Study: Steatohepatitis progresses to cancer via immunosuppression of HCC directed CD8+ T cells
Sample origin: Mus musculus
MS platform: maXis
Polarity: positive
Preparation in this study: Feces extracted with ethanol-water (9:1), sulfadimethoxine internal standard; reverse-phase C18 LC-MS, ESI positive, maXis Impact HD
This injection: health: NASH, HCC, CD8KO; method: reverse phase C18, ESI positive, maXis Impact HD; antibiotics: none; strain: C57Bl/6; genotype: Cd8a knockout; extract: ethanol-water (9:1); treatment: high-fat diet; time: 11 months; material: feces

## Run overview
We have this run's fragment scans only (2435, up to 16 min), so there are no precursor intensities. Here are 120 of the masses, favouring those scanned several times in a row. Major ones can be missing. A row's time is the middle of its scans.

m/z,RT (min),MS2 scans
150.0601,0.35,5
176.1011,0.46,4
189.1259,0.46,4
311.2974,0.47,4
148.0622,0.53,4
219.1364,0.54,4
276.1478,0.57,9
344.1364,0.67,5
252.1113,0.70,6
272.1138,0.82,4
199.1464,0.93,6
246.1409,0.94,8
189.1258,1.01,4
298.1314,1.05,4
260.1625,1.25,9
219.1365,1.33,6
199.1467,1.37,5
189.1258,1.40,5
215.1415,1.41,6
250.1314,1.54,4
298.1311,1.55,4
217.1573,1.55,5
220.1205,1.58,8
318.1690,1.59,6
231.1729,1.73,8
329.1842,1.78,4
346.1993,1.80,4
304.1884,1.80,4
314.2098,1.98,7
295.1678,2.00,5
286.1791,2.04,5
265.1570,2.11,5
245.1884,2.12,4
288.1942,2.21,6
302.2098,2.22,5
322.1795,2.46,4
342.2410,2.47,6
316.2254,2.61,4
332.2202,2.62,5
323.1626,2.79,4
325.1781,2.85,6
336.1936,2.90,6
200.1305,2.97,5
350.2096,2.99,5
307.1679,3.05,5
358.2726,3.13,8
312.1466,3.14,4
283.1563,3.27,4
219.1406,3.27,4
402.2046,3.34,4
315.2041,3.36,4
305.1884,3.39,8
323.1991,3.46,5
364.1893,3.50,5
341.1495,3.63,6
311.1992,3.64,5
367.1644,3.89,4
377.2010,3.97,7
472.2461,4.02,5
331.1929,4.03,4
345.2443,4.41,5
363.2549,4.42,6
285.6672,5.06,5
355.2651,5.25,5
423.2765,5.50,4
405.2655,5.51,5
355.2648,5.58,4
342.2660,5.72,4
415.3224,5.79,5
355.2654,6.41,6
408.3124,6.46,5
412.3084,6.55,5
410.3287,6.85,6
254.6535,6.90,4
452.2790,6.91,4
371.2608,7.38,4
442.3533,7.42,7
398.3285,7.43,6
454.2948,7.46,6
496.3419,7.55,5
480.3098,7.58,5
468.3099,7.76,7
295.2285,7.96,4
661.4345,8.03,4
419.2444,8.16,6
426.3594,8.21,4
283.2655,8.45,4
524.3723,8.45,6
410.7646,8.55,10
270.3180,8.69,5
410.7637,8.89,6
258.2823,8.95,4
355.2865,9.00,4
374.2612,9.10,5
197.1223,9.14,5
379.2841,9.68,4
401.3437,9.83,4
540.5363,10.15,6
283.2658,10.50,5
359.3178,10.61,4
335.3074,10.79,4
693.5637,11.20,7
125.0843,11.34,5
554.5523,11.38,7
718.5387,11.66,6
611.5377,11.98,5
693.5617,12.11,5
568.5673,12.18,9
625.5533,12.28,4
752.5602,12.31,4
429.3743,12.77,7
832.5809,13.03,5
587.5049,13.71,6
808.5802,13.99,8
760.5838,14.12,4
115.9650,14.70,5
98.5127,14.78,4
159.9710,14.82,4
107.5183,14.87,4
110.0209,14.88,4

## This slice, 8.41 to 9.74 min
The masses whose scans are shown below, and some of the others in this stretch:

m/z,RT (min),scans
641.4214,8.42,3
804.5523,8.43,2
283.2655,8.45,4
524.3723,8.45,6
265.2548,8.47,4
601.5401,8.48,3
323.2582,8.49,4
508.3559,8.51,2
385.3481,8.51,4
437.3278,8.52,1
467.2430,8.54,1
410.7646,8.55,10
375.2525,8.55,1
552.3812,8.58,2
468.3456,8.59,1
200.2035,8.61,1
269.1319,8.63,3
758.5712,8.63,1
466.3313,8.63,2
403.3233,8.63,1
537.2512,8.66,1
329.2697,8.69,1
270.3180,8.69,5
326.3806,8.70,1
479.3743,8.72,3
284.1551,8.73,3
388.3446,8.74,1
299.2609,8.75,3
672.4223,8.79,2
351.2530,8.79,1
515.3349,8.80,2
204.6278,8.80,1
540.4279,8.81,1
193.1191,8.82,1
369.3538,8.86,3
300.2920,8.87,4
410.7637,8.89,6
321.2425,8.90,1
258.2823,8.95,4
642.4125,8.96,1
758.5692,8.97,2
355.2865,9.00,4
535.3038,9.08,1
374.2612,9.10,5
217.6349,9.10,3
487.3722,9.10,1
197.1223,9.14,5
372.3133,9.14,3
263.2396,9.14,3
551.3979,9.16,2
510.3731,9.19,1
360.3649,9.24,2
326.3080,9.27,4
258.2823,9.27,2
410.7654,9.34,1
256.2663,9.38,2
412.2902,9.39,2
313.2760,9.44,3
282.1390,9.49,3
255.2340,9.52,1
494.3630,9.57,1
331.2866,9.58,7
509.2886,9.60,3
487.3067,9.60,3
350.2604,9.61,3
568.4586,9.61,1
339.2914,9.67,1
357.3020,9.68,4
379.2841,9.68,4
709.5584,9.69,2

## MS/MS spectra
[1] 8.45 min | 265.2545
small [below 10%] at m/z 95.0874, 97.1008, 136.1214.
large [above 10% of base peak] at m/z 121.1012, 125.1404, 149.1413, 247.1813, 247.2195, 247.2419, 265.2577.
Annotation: Ion formula probably C18H33O+.

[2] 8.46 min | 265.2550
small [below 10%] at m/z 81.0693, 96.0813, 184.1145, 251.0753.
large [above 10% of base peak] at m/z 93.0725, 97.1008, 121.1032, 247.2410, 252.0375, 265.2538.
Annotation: Ion formula probably C18H33O+.

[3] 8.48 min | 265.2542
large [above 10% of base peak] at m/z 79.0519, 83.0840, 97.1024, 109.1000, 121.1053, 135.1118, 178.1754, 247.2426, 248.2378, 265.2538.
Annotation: Ion formula C18H33O+; adduct and structure open.

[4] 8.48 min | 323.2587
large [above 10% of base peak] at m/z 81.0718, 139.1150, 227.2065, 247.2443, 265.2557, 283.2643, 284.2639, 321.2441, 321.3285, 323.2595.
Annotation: Ion formula probably C20H35O3+.
Peak assignments:
  323.2595: C20H35O3+ precursor
  265.2557: C18H33O+ loss of C2H2O2
  247.2443: C18H31+ loss of C2H4O3
  81.0718: C6H9+
Candidates for C20H34O3 [M+H]+, with the chance of each:
  oxiren-2-yl (Z)-octadec-9-enoate, CCCCCCCCC=CCCCCCCCC(=O)OC1=CO1: 0.14
  dec-5-enoyl dec-5-enoate, CCCCC=CCCCC(=O)OC(=O)CCCC=CCCCC: 0.07
  2-propylhept-6-enoyl 2-propylhept-6-enoate, C=CCCCC(CCC)C(=O)OC(=O)C(CCC)CCCC=C: 0.05
  2-propan-2-ylhept-6-enoyl 2-propan-2-ylhept-6-enoate, C=CCCCC(C(=O)OC(=O)C(CCCC=C)C(C)C)C(C)C: 0.05
  not listed: 0.69

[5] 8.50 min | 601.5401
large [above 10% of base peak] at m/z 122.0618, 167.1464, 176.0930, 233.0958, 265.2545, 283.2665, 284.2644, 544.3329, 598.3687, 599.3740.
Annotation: Ion formula probably C36H73O6+. This scan alone may not settle the call.
Peak assignments:
  283.2665: C18H35O2+
  265.2545: C18H33O+
  167.1464: C11H19O+

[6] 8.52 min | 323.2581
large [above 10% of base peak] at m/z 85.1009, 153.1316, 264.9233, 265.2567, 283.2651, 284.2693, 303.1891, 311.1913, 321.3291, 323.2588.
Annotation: Ion formula probably C20H35O3+.

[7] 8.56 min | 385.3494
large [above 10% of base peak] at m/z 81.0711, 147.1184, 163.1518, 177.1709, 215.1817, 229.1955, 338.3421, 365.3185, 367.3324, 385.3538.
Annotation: Ion formula C27H45O+; adduct and structure open. This scan alone may not settle the call.

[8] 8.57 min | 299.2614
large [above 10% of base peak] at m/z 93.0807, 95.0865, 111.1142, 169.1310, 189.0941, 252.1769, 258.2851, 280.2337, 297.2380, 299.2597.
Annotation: Ion formula probably C18H35O3+. This scan alone may not settle the call. Much of the strong signal is not assigned to this ion.

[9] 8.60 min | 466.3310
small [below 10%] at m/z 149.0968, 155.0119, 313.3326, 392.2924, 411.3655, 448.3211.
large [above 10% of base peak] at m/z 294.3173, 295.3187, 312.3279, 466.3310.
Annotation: Ion C23H49NO6P+, likely [M+H]+ of C23H48NO6P; structure open. Likely class: Glycerophospholipids.
Peak assignments:
  448.3211: C23H47NO5P+ loss of H2O
  392.2924: C20H43NO4P+ loss of C3H6O2
  312.3279: C20H42NO+
  294.3173: C20H40N+
  155.0119: C3H8O5P+
  149.0968: C10H13O+
Candidates for C23H48NO6P [M+H]+, with the chance of each:
  CCCCCCCCC=CCCCCCCCCNCCOP(=O)(O)OCC(O)CO (in silico): 0.09
  not listed: 0.91

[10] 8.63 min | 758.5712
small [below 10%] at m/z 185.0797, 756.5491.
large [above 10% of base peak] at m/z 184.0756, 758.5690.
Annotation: A weak lead: PC 34:2, C42H80NO8P, [M+H]+.

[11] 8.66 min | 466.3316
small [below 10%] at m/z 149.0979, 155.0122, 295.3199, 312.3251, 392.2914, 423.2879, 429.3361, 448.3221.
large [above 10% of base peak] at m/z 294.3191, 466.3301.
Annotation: A weak lead: LPE O-18:1, C23H48NO6P, [M+H]+.
Peak assignments:
  466.3301: C23H49NO6P+ precursor
  448.3221: C23H47NO5P+ loss of H2O
  423.2879: C21H44O6P+ loss of C2H5N
  392.2914: C20H43NO4P+ loss of C3H6O2
  312.3251: C20H42NO+
  294.3191: C20H40N+
  149.0979: C10H13O+

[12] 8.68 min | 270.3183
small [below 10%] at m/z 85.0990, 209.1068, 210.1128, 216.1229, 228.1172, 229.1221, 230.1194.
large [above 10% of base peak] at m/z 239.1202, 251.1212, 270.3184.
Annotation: Ion formula probably C18H40N+. This scan alone may not settle the call.

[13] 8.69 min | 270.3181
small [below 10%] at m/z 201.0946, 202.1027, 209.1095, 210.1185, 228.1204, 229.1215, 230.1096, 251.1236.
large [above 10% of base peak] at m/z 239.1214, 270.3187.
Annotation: Ion formula probably C18H40N+. This scan alone may not settle the call.

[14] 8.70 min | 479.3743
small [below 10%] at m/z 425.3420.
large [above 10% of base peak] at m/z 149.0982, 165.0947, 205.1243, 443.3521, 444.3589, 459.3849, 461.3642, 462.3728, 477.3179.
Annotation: Ion formula probably C29H51O5+.
Peak assignments:
  461.3642: C29H49O4+ loss of H2O
  443.3521: C29H47O3+ loss of 2 H2O
  425.3420: C29H45O2+ loss of 3 H2O
  205.1243: C13H17O2+
  149.0982: C10H13O+

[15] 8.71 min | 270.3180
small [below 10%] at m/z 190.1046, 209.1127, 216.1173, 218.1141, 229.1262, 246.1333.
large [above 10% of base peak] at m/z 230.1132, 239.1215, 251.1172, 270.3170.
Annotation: Ion formula probably C18H40N+. This scan alone may not settle the call.

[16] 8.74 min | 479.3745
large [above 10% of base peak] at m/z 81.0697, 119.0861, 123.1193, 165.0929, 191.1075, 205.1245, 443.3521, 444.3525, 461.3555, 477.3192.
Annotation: Ion formula probably C29H51O5+.
Peak assignments:
  443.3521: C29H47O3+ loss of 2 H2O
  205.1245: C13H17O2+
  191.1075: C12H15O2+
  165.0929: C10H13O2+
  123.1193: C9H15+
  119.0861: C9H11+
  81.0697: C6H9+

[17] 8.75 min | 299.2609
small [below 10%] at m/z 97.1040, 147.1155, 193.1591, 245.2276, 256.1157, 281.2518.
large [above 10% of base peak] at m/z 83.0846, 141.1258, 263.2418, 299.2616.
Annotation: Ion formula probably C18H35O3+.

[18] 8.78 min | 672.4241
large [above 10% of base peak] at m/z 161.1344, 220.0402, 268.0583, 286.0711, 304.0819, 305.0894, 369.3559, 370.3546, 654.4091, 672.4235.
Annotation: Ion formula probably C35H63NO9P+.
Peak assignments:
  672.4235: C35H63NO9P+ precursor
  369.3559: C27H45+
  268.0583: C8H15NO7P+
  161.1344: C12H17+

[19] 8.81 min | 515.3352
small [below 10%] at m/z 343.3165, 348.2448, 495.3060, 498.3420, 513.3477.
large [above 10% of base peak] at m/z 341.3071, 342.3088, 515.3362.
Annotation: Ion formula probably C29H48NaO6+. This ion alone may not settle the call.
Peak assignments:
  515.3362: C29H48NaO6+ precursor
  341.3071: C21H41O3+

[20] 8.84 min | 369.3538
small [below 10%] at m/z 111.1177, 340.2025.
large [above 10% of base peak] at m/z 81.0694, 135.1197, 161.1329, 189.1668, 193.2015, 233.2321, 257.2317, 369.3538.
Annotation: Ion formula probably C27H45+.

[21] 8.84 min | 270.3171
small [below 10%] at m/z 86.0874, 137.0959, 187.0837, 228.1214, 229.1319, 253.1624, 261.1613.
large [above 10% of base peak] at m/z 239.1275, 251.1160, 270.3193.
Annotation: Ion formula probably C18H40N+. This scan alone may not settle the call.

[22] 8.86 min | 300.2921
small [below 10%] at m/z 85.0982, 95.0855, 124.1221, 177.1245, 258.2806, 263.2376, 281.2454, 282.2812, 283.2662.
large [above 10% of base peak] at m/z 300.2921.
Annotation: Ion formula probably C18H38NO2+.

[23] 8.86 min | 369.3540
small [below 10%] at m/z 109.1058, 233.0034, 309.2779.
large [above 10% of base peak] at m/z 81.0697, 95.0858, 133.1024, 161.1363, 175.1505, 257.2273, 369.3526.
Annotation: Ion formula probably C27H45+.
Peak assignments:
  369.3526: C27H45+ precursor
  257.2273: C19H29+
  175.1505: C13H19+
  133.1024: C10H13+
  95.0858: C7H11+
  81.0697: C6H9+

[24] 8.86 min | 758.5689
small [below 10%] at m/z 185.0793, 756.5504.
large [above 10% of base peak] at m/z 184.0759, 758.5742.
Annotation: A weak lead: PC 34:2, C42H80NO8P, [M+H]+.

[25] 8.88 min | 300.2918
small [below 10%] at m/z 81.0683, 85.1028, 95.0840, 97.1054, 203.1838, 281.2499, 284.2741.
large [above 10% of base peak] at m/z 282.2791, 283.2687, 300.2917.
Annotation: Tentatively Palmitoylethanolamide, CCCCCCCCCCCCCCCC(=O)NCCO or a related isomer (C18H37NO2, [M+H]+).
Peak assignments:
  300.2917: C18H38NO2+ precursor
  283.2687: C18H35O2+ loss of NH3
  282.2791: C18H36NO+ loss of H2O
  85.1028: C6H13+
Candidates for C18H37NO2 [M+H]+, with the chance of each:
  Palmitoylethanolamide, CCCCCCCCCCCCCCCC(=O)NCCO: 0.26
  N-(3-hydroxypropyl)pentadecanamide, CCCCCCCCCCCCCCC(=O)NCCCO: 0.03
  not listed: 0.71

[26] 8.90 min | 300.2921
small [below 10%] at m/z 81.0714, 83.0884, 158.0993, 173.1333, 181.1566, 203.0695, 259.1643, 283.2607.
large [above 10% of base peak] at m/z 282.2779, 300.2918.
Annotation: Ion formula C18H38NO2+; adduct and structure open.

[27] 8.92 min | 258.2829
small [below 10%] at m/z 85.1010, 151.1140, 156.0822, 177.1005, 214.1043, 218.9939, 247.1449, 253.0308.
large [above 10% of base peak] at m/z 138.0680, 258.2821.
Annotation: Ion formula probably C16H36NO+. This scan alone may not settle the call.

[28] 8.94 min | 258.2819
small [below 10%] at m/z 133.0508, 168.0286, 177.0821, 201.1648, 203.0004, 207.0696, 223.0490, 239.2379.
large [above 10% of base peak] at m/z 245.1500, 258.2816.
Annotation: Ion formula probably C16H36NO+. This scan alone may not settle the call.

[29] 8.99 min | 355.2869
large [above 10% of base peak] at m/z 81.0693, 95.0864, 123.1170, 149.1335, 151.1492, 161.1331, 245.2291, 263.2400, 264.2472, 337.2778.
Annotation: Probably MG 18:2, C21H38O4, as [M+H]+.
Peak assignments:
  337.2778: C21H37O3+ loss of H2O
  263.2400: C18H31O+ loss of C3H8O3
  245.2291: C18H29+
  161.1331: C12H17+
  151.1492: C11H19+
  149.1335: C11H17+
  123.1170: C9H15+
  95.0864: C7H11+
  81.0693: C6H9+

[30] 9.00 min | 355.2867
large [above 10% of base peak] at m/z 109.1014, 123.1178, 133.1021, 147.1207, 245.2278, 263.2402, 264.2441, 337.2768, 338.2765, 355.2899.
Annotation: Ion C21H39O4+, likely [M+H]+ of C21H38O4; structure open.
Peak assignments:
  355.2899: C21H39O4+ precursor
  337.2768: C21H37O3+ loss of H2O
  263.2402: C18H31O+ loss of C3H8O3
  245.2278: C18H29+
  133.1021: C10H13+
  123.1178: C9H15+
  109.1014: C8H13+

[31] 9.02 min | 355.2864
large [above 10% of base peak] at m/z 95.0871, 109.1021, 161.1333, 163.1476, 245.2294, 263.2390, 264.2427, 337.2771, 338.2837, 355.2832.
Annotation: A weak lead: MG 18:2, C21H38O4, [M+H]+.
Peak assignments:
  355.2832: C21H39O4+ precursor
  337.2771: C21H37O3+ loss of H2O
  263.2390: C18H31O+ loss of C3H8O3
  245.2294: C18H29+
  163.1476: C12H19+
  161.1333: C12H17+
  109.1021: C8H13+
  95.0871: C7H11+

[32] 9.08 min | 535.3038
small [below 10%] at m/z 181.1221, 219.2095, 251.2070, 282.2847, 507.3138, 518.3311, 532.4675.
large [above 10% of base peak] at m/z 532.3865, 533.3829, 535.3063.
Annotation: Ion formula probably C24H49NaO9P+. This scan alone may not settle the call.

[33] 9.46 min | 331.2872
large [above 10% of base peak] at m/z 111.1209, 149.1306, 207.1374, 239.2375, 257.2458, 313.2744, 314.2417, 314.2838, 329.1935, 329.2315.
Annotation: Ion formula C19H39O4+; adduct and structure open.
Peak assignments:
  313.2744: C19H37O3+ loss of H2O
  239.2375: C16H31O+ loss of C3H8O3
Candidates for C19H38O4 [M+H]+, with the chance of each:
  3-[(E)-5-hydroxyhexadec-6-enoxy]propane-1,2-diol, CCCCCCCCCC=CC(O)CCCCOCC(O)CO: 0.04
  Ceratodictyol, CCCCCCCCCCC(O)C=CCCCOCC(O)CO: 0.04
  not listed: 0.92

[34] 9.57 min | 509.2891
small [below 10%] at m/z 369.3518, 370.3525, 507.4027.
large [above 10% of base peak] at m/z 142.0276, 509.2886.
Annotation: Ion formula C29H42NaO6+; adduct and structure open. This ion alone may not settle the call.

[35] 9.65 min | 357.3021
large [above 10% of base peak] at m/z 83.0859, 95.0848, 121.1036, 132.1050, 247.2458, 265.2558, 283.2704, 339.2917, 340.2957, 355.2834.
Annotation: Ion C21H41O4+, likely [M+H]+ of C21H40O4; structure open.
Peak assignments:
  339.2917: C21H39O3+ loss of H2O
  265.2558: C18H33O+ loss of C3H8O3
  247.2458: C18H31+
  121.1036: C9H13+
  95.0848: C7H11+
  83.0859: C6H11+

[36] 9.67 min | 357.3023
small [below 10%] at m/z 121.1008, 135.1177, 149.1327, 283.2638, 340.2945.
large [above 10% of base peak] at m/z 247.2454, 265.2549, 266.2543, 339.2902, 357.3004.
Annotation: Ion C21H41O4+, likely [M+H]+ of C21H40O4; structure open. Likely class: Glycerolipids.
Peak assignments:
  357.3004: C21H41O4+ precursor
  339.2902: C21H39O3+ loss of H2O
  283.2638: C18H35O2+ loss of C3H6O2
  265.2549: C18H33O+ loss of C3H8O3
  247.2454: C18H31+
  149.1327: C11H17+
  135.1177: C10H15+
  121.1008: C9H13+

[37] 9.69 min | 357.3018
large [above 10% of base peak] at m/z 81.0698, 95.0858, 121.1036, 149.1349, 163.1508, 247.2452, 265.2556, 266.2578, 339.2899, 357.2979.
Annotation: Ion C21H41O4+, likely [M+H]+ of C21H40O4; structure open. Likely class: Glycerolipids.
Peak assignments:
  339.2899: C21H39O3+ loss of H2O
  265.2556: C18H33O+ loss of C3H8O3
  247.2452: C18H31+
  163.1508: C12H19+
  149.1349: C11H17+
  121.1036: C9H13+
  95.0858: C7H11+
  81.0698: C6H9+

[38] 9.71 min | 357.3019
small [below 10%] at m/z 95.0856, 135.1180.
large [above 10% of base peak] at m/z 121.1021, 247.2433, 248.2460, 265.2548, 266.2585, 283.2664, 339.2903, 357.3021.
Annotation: Ion C21H41O4+, likely [M+H]+ of C21H40O4; structure open. Likely class: Glycerolipids.
Peak assignments:
  357.3021: C21H41O4+ precursor
  339.2903: C21H39O3+ loss of H2O
  283.2664: C18H35O2+ loss of C3H6O2
  265.2548: C18H33O+ loss of C3H8O3
  247.2433: C18H31+
  135.1180: C10H15+
  121.1021: C9H13+
  95.0856: C7H11+

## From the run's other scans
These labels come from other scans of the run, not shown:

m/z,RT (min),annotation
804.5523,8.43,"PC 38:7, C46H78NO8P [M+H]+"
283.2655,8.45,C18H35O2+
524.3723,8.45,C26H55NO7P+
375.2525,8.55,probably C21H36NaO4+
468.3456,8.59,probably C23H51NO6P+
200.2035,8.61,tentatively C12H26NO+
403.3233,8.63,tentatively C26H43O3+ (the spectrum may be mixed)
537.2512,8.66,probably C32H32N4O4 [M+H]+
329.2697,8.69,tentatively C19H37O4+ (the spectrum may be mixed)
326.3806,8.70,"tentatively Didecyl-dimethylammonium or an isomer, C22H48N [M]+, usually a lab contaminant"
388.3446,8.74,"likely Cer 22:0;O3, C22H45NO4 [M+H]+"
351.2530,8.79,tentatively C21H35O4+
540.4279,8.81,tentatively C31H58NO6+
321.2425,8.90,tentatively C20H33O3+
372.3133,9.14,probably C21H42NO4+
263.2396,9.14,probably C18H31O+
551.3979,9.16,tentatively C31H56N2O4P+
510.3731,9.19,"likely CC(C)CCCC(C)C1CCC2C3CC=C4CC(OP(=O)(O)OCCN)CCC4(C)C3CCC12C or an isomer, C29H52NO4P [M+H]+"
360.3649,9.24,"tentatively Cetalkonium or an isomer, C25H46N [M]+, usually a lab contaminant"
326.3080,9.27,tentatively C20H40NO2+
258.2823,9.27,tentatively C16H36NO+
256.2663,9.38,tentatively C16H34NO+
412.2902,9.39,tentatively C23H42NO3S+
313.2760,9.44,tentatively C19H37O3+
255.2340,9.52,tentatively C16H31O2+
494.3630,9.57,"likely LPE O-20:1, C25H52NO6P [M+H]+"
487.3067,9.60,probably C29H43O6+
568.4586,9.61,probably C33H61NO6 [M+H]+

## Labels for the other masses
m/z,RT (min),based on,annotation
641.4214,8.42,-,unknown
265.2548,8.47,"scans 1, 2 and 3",tentatively C18H33O+
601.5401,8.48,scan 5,tentatively C36H73O6+
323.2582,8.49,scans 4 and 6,tentatively C20H35O3+
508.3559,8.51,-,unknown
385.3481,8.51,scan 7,probably C27H45O+
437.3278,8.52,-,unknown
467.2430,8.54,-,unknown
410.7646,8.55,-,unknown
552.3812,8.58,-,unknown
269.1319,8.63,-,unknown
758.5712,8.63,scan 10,"tentatively PC 34:2, C42H80NO8P [M+H]+"
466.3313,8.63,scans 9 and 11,"tentatively LPE O-18:1, C23H48NO6P [M+H]+"
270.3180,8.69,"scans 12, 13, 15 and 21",tentatively C18H40N+
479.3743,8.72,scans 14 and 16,tentatively C29H51O5+
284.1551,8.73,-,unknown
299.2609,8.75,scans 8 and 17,tentatively C18H35O3+ (the spectrum may be mixed)
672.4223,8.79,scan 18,tentatively C35H63NO9P+
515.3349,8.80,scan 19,tentatively C29H48NaO6+
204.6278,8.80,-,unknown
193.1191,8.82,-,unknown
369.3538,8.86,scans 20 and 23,tentatively C27H45+
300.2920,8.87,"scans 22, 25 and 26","tentatively Palmitoylethanolamide or an isomer, C18H37NO2 [M+H]+"
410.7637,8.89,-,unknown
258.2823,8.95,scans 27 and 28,tentatively C16H36NO+
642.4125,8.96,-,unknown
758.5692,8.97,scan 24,"tentatively PC 34:2, C42H80NO8P [M+H]+"
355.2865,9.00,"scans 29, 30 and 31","likely MG 18:2, C21H38O4 [M+H]+"
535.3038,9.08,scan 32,tentatively C24H49NaO9P+
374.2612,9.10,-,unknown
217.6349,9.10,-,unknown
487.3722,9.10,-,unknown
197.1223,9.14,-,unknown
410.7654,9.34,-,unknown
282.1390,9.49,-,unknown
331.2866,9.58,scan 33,C19H39O4+
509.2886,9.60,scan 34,probably C29H42NaO6+
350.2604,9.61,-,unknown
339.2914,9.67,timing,probably [M+H-H2O]+ of the molecule that gives 357.3020 (C21H40O4)
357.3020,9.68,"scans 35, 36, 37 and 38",probably C21H40O4 [M+H]+
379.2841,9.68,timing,probably [M+Na]+ of the molecule that gives 357.3020 (C21H40O4)
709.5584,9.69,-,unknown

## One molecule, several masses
- At 9.68 min, 3 masses probably come from one molecule, C21H40O4: 357.3020 [M+H]+, 379.2841 [M+Na]+ and 339.2914 [M+H-H2O]+.